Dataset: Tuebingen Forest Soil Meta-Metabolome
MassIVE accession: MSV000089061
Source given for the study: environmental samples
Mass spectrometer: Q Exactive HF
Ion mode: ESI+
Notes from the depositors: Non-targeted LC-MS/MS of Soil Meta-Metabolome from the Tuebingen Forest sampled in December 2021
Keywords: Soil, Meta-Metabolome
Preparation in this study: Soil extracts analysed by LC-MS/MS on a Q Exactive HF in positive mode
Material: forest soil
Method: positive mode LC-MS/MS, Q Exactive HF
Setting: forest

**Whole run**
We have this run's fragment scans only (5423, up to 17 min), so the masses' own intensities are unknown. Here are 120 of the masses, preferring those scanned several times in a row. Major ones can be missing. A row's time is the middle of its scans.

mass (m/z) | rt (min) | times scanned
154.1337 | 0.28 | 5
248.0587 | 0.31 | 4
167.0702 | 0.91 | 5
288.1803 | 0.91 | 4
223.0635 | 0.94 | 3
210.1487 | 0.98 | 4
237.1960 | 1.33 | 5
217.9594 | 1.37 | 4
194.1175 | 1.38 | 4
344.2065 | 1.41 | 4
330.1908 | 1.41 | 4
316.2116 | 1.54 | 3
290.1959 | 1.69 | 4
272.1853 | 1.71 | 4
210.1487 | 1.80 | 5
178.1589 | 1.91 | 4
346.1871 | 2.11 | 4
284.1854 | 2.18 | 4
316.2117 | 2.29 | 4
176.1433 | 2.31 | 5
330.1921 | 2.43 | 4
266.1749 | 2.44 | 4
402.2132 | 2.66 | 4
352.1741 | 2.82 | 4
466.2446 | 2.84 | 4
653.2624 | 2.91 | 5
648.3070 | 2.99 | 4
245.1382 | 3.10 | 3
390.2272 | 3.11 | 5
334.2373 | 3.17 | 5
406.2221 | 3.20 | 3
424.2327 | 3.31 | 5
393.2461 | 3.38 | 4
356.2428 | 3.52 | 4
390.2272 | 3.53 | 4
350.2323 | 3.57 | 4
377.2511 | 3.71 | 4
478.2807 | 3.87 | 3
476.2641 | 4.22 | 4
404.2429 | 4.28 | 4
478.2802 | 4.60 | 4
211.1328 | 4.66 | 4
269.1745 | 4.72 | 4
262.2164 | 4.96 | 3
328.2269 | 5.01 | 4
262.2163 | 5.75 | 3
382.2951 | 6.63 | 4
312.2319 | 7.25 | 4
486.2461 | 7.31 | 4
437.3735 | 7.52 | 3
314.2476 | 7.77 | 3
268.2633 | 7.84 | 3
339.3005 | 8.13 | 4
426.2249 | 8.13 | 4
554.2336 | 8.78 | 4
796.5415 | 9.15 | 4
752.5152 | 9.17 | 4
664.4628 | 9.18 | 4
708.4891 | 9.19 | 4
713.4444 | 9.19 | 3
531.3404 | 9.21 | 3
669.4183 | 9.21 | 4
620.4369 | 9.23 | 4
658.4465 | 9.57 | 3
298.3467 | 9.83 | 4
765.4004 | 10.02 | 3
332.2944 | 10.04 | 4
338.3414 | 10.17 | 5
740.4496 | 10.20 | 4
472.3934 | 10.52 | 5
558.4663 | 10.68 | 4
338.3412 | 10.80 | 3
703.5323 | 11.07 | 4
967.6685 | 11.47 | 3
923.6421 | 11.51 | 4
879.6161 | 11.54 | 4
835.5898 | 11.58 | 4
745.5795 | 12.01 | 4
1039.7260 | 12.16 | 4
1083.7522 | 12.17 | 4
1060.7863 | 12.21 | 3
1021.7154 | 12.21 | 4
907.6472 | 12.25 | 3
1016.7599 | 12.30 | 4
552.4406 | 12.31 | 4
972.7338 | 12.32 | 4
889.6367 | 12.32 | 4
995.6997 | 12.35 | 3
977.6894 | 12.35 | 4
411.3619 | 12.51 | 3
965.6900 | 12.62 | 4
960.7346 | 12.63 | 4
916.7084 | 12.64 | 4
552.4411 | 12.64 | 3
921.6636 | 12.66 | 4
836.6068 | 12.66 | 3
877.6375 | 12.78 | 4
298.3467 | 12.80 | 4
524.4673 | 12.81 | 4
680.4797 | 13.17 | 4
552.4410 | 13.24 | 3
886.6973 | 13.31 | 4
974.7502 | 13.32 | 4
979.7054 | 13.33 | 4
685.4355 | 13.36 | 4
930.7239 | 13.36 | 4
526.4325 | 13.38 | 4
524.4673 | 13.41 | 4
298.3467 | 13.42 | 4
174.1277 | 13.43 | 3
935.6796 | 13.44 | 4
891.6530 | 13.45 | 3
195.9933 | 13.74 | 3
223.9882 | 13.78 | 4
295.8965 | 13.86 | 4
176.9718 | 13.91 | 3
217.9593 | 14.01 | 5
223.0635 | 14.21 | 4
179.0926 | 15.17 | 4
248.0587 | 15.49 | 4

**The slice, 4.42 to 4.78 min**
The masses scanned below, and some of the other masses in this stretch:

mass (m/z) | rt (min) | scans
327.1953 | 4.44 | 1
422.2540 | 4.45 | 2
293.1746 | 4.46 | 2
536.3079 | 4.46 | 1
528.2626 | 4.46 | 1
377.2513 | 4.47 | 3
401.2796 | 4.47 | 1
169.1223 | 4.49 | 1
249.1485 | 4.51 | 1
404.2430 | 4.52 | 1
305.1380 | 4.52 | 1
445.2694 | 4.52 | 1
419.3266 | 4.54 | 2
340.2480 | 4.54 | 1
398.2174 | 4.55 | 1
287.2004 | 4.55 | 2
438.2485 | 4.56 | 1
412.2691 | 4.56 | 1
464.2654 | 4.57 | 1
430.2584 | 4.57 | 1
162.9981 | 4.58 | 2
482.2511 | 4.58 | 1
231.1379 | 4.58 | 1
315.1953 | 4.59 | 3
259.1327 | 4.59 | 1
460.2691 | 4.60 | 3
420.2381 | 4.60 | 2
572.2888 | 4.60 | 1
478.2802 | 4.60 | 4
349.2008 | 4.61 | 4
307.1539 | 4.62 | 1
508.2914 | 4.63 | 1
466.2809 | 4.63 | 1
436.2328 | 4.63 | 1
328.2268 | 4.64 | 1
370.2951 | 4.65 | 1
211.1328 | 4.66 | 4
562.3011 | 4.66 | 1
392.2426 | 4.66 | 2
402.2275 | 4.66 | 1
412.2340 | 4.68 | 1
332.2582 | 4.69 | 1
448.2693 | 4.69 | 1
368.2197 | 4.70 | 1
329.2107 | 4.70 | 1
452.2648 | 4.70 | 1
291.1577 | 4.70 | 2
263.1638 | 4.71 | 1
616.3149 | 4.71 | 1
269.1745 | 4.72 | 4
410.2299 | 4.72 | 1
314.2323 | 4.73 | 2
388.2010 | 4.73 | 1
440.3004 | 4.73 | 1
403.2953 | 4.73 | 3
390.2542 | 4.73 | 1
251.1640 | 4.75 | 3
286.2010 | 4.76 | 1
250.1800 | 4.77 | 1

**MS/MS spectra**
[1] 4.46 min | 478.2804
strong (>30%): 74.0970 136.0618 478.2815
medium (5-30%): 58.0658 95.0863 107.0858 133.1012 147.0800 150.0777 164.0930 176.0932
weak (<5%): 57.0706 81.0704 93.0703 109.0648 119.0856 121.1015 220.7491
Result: Tentative composition C26H40NO7+. A better scan would help confirm this.

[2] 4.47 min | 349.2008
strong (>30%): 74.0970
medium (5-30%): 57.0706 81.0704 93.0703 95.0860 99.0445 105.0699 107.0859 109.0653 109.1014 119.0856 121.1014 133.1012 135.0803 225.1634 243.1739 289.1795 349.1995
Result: Ion C20H29O5+, likely [M+H]+ of C20H28O5; structure open.
Fragment ions:
349.1995 precursor
289.1795 C18H25O3+ (C2H4O2 lost)
243.1739 C17H23O+ (C3H6O4 lost)
225.1634 C17H21+ (C3H8O5 lost)
135.0803 C9H11O+
119.0856 C9H11+
109.1014 C8H13+
109.0653 C7H9O+
107.0859 C8H11+
105.0699 C8H9+
99.0445 C5H7O2+
95.0860 C7H11+
93.0703 C7H9+
81.0704 C6H9+
57.0706 C4H9+

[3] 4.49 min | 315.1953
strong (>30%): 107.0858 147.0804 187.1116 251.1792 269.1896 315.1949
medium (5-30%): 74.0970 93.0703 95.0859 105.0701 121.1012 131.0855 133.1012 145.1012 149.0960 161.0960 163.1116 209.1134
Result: Ion C20H27O3+, likely [M+H]+ of C20H26O3; structure open. Likely class: Prenol lipids.
Fragment ions:
315.1949 precursor
269.1896 C19H25O+ (CH2O2 lost)
251.1792 C19H23+ (CH2O2 + H2O lost)
187.1116 C13H15O+ (C7H12O2 lost)
163.1116 C11H15O+ (C9H12O2 lost)
161.0960 C11H13O+ (C9H14O2 lost)
149.0960 C10H13O+ (C10H14O2 lost)
147.0804 C10H11O+ (C10H16O2 lost)
107.0858 C8H11+
105.0701 C8H9+
95.0859 C7H11+
93.0703 C7H9+

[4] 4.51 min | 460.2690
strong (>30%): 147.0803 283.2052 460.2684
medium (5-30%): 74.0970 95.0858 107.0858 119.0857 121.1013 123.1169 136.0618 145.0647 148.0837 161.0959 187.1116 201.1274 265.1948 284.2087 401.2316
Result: Tentative composition C26H38NO6+.
Fragment ions:
460.2684 precursor
401.2316 C24H33O5+ (C2H5NO lost)
283.2052 C20H27O+ (C6H11NO5 lost)
265.1948 C20H25+ (C6H13NO6 lost)
201.1274 C14H17O+
187.1116 C13H15O+
161.0959 C11H13O+
147.0803 C10H11O+
145.0647 C10H9O+
119.0857 C9H11+
107.0858 C8H11+
95.0858 C7H11+
74.0970 C4H12N+

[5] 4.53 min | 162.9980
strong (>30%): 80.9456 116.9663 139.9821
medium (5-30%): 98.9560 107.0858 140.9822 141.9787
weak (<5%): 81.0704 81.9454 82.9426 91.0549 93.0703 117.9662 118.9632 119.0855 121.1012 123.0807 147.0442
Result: Reads as inorganic or metal-containing ion.

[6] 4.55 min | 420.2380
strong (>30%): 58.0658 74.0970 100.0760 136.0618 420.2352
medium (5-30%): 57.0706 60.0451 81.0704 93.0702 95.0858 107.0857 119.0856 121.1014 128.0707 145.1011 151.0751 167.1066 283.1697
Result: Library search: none. No formula scored well. By mass alone: 128.0707 C6H10NO2+, 119.0856 C9H11+, 107.0857 C8H11+, 100.0760 C5H10NO+, 95.0858 C7H11+, 93.0702 C7H9+, 81.0704 C6H9+, 74.0970 C4H12N+.

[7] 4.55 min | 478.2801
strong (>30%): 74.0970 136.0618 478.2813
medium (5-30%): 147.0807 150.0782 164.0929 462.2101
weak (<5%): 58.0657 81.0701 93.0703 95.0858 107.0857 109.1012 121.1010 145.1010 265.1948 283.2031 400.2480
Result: Tentative composition C26H40NO7+. A better scan would help confirm this.

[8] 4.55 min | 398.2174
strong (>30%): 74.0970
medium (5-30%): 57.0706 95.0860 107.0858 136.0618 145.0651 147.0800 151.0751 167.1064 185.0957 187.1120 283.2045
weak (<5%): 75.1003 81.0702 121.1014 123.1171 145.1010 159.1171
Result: The ion is C20H32NO7+.
Fragment ions:
187.1120 C13H15O+
185.0957 C13H13O+
167.1064 C10H15O2+
151.0751 C9H11O2+
147.0800 C10H11O+
145.0651 C10H9O+
107.0858 C8H11+
95.0860 C7H11+
57.0706 C4H9+

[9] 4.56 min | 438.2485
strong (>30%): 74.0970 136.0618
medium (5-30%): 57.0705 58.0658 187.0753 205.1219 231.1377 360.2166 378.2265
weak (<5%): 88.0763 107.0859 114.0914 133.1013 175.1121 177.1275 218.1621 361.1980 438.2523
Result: Tentative composition C23H36NO7+. This ion alone may not settle the call.
Fragment ions:
438.2523 precursor
360.2166 C21H30NO4+ (C2H6O3 lost)
231.1377 C15H19O2+
205.1219 C13H17O2+
187.0753 C12H11O2+
114.0914 C6H12NO+
107.0859 C8H11+
74.0970 C4H12N+
58.0658 C3H8N+
57.0705 C4H9+

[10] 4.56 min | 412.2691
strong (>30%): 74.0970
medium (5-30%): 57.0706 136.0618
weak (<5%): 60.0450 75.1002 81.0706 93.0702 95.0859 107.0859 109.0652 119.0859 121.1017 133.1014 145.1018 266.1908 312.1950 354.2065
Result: The ion is C22H38NO6+. This ion alone may not settle the call.
Fragment ions:
107.0859 C8H11+
74.0970 C4H12N+
57.0706 C4H9+

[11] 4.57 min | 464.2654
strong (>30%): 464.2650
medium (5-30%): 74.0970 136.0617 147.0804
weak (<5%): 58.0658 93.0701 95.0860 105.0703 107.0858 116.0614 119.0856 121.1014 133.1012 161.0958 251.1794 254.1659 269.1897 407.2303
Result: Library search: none. No formula scored well. By mass alone: 147.0804 C10H11O+, 119.0856 C9H11+, 107.0858 C8H11+, 93.0701 C7H9+, 74.0970 C4H12N+.

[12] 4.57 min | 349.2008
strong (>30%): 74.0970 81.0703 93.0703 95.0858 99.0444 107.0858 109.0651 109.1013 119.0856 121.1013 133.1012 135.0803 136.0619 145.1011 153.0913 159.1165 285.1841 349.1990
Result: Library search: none. No formula scored well. By mass alone: 153.0913 C9H13O2+, 135.0803 C9H11O+, 119.0856 C9H11+, 109.1013 C8H13+, 109.0651 C7H9O+, 107.0858 C8H11+, 99.0444 C5H7O2+, 95.0858 C7H11+, 93.0703 C7H9+, 81.0703 C6H9+, 74.0970 C4H12N+.

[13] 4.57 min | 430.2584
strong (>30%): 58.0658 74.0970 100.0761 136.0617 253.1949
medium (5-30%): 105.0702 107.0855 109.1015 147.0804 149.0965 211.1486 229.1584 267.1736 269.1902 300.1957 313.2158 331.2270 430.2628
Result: Tentative composition C25H36NO5+.
Fragment ions:
430.2628 precursor
331.2270 C21H31O3+ (C4H5NO2 lost)
313.2158 C21H29O2+ (C4H7NO3 lost)
300.1957 C19H26NO2+ (C6H10O3 lost)
269.1902 C19H25O+ (C6H11NO4 lost)
253.1949 C19H25+ (C6H11NO5 lost)
229.1584 C16H21O+
211.1486 C16H19+
149.0965 C10H13O+
147.0804 C10H11O+
109.1015 C8H13+
107.0855 C8H11+
105.0702 C8H9+
100.0761 C5H10NO+
74.0970 C4H12N+
58.0658 C3H8N+

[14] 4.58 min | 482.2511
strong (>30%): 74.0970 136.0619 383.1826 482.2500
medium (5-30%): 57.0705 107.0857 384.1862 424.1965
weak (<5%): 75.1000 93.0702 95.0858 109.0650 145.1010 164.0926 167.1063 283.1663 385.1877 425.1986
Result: Tentative composition C26H37NNaO6+. This ion alone may not settle the call.
Fragment ions:
482.2500 precursor
383.1826 C21H28NaO5+ (C5H9NO lost)
164.0926 C6H14NO4+
107.0857 C8H11+
74.0970 C4H12N+
57.0705 C4H9+

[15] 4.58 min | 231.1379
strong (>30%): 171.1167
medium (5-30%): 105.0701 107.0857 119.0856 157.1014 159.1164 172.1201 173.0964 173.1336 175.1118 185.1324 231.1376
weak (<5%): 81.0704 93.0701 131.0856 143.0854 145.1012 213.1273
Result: The ion is C15H19O2+.
Fragment ions:
231.1376 precursor
213.1273 C15H17O+ (H2O lost)
185.1324 C14H17+ (CH2O2 lost)
175.1118 C12H15O+ (C3H4O lost)
173.0964 C12H13O+ (C3H6O lost)
143.0854 C11H11+ (C4H8O2 lost)
119.0856 C9H11+ (C6H8O2 lost)
107.0857 C8H11+ (C7H8O2 lost)
105.0701 C8H9+ (C7H10O2 lost)
93.0701 C7H9+ (C8H10O2 lost)
81.0704 C6H9+ (C9H10O2 lost)

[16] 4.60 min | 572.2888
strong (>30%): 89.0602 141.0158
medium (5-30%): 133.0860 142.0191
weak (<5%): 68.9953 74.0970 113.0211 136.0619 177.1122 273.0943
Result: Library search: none. No formula scored well. By mass alone: 89.0602 C4H9O2+.

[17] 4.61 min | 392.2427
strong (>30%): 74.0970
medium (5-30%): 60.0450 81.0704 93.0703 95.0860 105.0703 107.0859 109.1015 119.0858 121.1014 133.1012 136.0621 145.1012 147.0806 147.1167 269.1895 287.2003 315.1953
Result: The ion is C22H34NO5+.
Fragment ions:
315.1953 C20H27O3+ (C2H7NO2 lost)
287.2003 C19H27O2+ (C3H7NO3 lost)
269.1895 C19H25O+ (C3H9NO4 lost)
147.0806 C10H11O+
119.0858 C9H11+
109.1015 C8H13+
107.0859 C8H11+
105.0703 C8H9+
95.0860 C7H11+
93.0703 C7H9+
81.0704 C6H9+
74.0970 C4H12N+
60.0450 C2H6NO+

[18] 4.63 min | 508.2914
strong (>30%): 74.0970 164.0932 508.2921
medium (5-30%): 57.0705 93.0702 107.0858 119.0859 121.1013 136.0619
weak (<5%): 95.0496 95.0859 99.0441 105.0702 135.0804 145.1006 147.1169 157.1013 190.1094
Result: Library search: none. No formula scored well. By mass alone: 164.0932 C7H10N5+, 135.0804 C9H11O+, 119.0859 C9H11+, 107.0858 C8H11+, 105.0702 C8H9+, 99.0441 C5H7O2+, 95.0859 C7H11+, 95.0496 C6H7O+, 93.0702 C7H9+.

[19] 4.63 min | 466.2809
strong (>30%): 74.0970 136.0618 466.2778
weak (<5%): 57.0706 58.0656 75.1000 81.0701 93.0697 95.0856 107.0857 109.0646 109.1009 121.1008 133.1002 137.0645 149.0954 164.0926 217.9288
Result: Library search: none. No formula scored well. By mass alone: 109.1009 C8H13+, 109.0646 C7H9O+, 107.0857 C8H11+, 95.0856 C7H11+, 74.0970 C4H12N+, 58.0656 C3H8N+.

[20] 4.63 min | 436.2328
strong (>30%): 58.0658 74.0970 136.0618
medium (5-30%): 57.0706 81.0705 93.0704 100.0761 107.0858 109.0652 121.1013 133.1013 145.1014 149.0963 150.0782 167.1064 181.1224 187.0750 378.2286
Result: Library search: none. No formula scored well. By mass alone: 149.0963 C10H13O+, 109.0652 C7H9O+, 107.0858 C8H11+, 100.0761 C5H10NO+, 93.0704 C7H9+.

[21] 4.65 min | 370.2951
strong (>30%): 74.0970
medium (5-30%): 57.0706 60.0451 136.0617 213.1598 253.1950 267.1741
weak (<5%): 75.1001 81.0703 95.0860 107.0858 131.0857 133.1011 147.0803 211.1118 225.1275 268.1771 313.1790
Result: The ion is C21H40NO4+.
Fragment ions:
253.1950 C19H25+
81.0703 C6H9+
57.0706 C4H9+

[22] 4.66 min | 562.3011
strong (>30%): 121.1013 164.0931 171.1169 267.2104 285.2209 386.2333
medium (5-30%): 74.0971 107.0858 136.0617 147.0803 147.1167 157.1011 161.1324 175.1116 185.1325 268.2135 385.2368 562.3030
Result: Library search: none. No formula scored well. By mass alone: 164.0931 C7H10N5+, 161.1324 C12H17+, 147.0803 C10H11O+, 107.0858 C8H11+.

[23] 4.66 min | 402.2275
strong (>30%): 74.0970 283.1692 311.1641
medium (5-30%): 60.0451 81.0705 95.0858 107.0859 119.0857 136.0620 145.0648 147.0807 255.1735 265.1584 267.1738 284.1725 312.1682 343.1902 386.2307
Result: Tentative composition C23H32NO5+.
Fragment ions:
343.1902 C21H27O4+ (C2H5NO lost)
311.1641 C20H23O3+ (C3H9NO2 lost)
283.1692 C19H23O2+ (C4H9NO3 lost)
267.1738 C19H23O+ (C4H9NO4 lost)
265.1584 C19H21O+ (C4H11NO4 lost)
147.0807 C10H11O+
145.0648 C10H9O+
119.0857 C9H11+
107.0859 C8H11+
95.0858 C7H11+
81.0705 C6H9+
74.0970 C4H12N+
60.0451 C2H6NO+

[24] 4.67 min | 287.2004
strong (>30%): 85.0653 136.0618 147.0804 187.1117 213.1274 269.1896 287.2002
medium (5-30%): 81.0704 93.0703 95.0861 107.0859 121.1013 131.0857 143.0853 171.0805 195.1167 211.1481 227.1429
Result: The ion is C19H27O2+.
Fragment ions:
287.2002 precursor
269.1896 C19H25O+ (H2O lost)
227.1429 C16H19O+ (C3H8O lost)
213.1274 C15H17O+ (C4H10O lost)
211.1481 C16H19+ (C3H8O2 lost)
187.1117 C13H15O+ (C6H12O lost)
171.0805 C12H11O+ (C7H16O lost)
147.0804 C10H11O+ (C9H16O lost)
143.0853 C11H11+ (C8H16O2 lost)
107.0859 C8H11+ (C11H16O2 lost)
95.0861 C7H11+ (C12H16O2 lost)
93.0703 C7H9+ (C12H18O2 lost)
85.0653 C5H9O+
81.0704 C6H9+

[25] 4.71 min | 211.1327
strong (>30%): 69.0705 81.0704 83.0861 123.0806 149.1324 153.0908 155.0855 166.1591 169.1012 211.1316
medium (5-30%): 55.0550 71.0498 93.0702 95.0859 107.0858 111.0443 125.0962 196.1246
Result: The ion is C12H19O3+.
Fragment ions:
211.1316 precursor
153.0908 C9H13O2+ (C3H6O lost)
149.1324 C11H17+ (CH2O3 lost)
125.0962 C8H13O+ (C4H6O2 lost)
123.0806 C8H11O+ (C4H8O2 lost)
111.0443 C6H7O2+ (C6H12O lost)
107.0858 C8H11+ (C4H8O3 lost)
95.0859 C7H11+ (C5H8O3 lost)
93.0702 C7H9+ (C5H10O3 lost)
83.0861 C6H11+ (C6H8O3 lost)
81.0704 C6H9+ (C6H10O3 lost)
71.0498 C4H7O+ (C8H12O2 lost)
69.0705 C5H9+ (C7H10O3 lost)
55.0550 C4H7+ (C8H12O3 lost)

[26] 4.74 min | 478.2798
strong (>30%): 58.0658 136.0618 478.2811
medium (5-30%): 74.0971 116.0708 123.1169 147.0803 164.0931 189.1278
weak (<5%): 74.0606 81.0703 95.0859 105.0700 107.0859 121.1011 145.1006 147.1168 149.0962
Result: Tentative composition C26H40NO7+. This ion alone may not settle the call.

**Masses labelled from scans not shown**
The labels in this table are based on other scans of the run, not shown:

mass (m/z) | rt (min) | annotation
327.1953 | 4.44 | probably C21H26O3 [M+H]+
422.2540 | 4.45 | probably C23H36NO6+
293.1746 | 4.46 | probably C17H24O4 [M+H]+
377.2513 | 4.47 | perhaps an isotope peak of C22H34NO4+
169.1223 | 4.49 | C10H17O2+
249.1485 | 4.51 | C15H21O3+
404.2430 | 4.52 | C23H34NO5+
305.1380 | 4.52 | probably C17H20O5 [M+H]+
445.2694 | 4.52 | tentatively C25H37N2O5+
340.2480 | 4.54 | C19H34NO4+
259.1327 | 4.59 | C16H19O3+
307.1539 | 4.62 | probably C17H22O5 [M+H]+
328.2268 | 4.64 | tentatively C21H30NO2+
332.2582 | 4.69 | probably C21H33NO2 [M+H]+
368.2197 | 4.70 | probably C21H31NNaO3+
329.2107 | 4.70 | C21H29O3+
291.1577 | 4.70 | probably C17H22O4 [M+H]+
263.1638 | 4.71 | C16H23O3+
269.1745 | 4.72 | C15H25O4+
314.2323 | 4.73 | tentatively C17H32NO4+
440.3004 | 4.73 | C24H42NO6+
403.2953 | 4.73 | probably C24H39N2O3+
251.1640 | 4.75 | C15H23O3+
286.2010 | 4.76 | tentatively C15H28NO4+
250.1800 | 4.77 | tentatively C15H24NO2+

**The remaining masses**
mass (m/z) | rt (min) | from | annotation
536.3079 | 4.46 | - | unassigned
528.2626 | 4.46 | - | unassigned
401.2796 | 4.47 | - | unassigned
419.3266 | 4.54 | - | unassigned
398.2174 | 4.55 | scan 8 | C20H32NO7+
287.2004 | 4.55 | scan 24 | C19H27O2+
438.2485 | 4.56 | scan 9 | tentatively C23H36NO7+
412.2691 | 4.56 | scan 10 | probably C22H38NO6+
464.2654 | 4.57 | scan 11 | unassigned
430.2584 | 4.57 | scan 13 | tentatively C25H36NO5+
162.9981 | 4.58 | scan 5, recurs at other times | probably an inorganic or metal-containing ion (perhaps background, or a peak's tail)
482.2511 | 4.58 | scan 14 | tentatively C26H37NNaO6+
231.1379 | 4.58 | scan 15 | C15H19O2+
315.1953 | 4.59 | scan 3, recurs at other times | probably C20H26O3 [M+H]+ (perhaps background, or a peak's tail)
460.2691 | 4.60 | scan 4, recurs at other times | tentatively C26H38NO6+ (perhaps background, or a peak's tail)
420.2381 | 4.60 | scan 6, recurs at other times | unassigned (perhaps background, or a peak's tail)
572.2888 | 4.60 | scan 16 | unassigned
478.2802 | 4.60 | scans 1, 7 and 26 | tentatively C26H40NO7+
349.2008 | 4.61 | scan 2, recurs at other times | probably C20H28O5 [M+H]+ (perhaps background, or a peak's tail)
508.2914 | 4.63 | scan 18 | unassigned
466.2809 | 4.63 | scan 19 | unassigned
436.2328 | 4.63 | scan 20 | unassigned
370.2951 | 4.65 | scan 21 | C21H40NO4+
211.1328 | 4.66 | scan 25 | C12H19O3+
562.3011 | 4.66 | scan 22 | unassigned
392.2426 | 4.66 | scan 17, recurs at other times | C22H34NO5+ (perhaps background, or a peak's tail)
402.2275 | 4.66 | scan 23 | tentatively C23H32NO5+
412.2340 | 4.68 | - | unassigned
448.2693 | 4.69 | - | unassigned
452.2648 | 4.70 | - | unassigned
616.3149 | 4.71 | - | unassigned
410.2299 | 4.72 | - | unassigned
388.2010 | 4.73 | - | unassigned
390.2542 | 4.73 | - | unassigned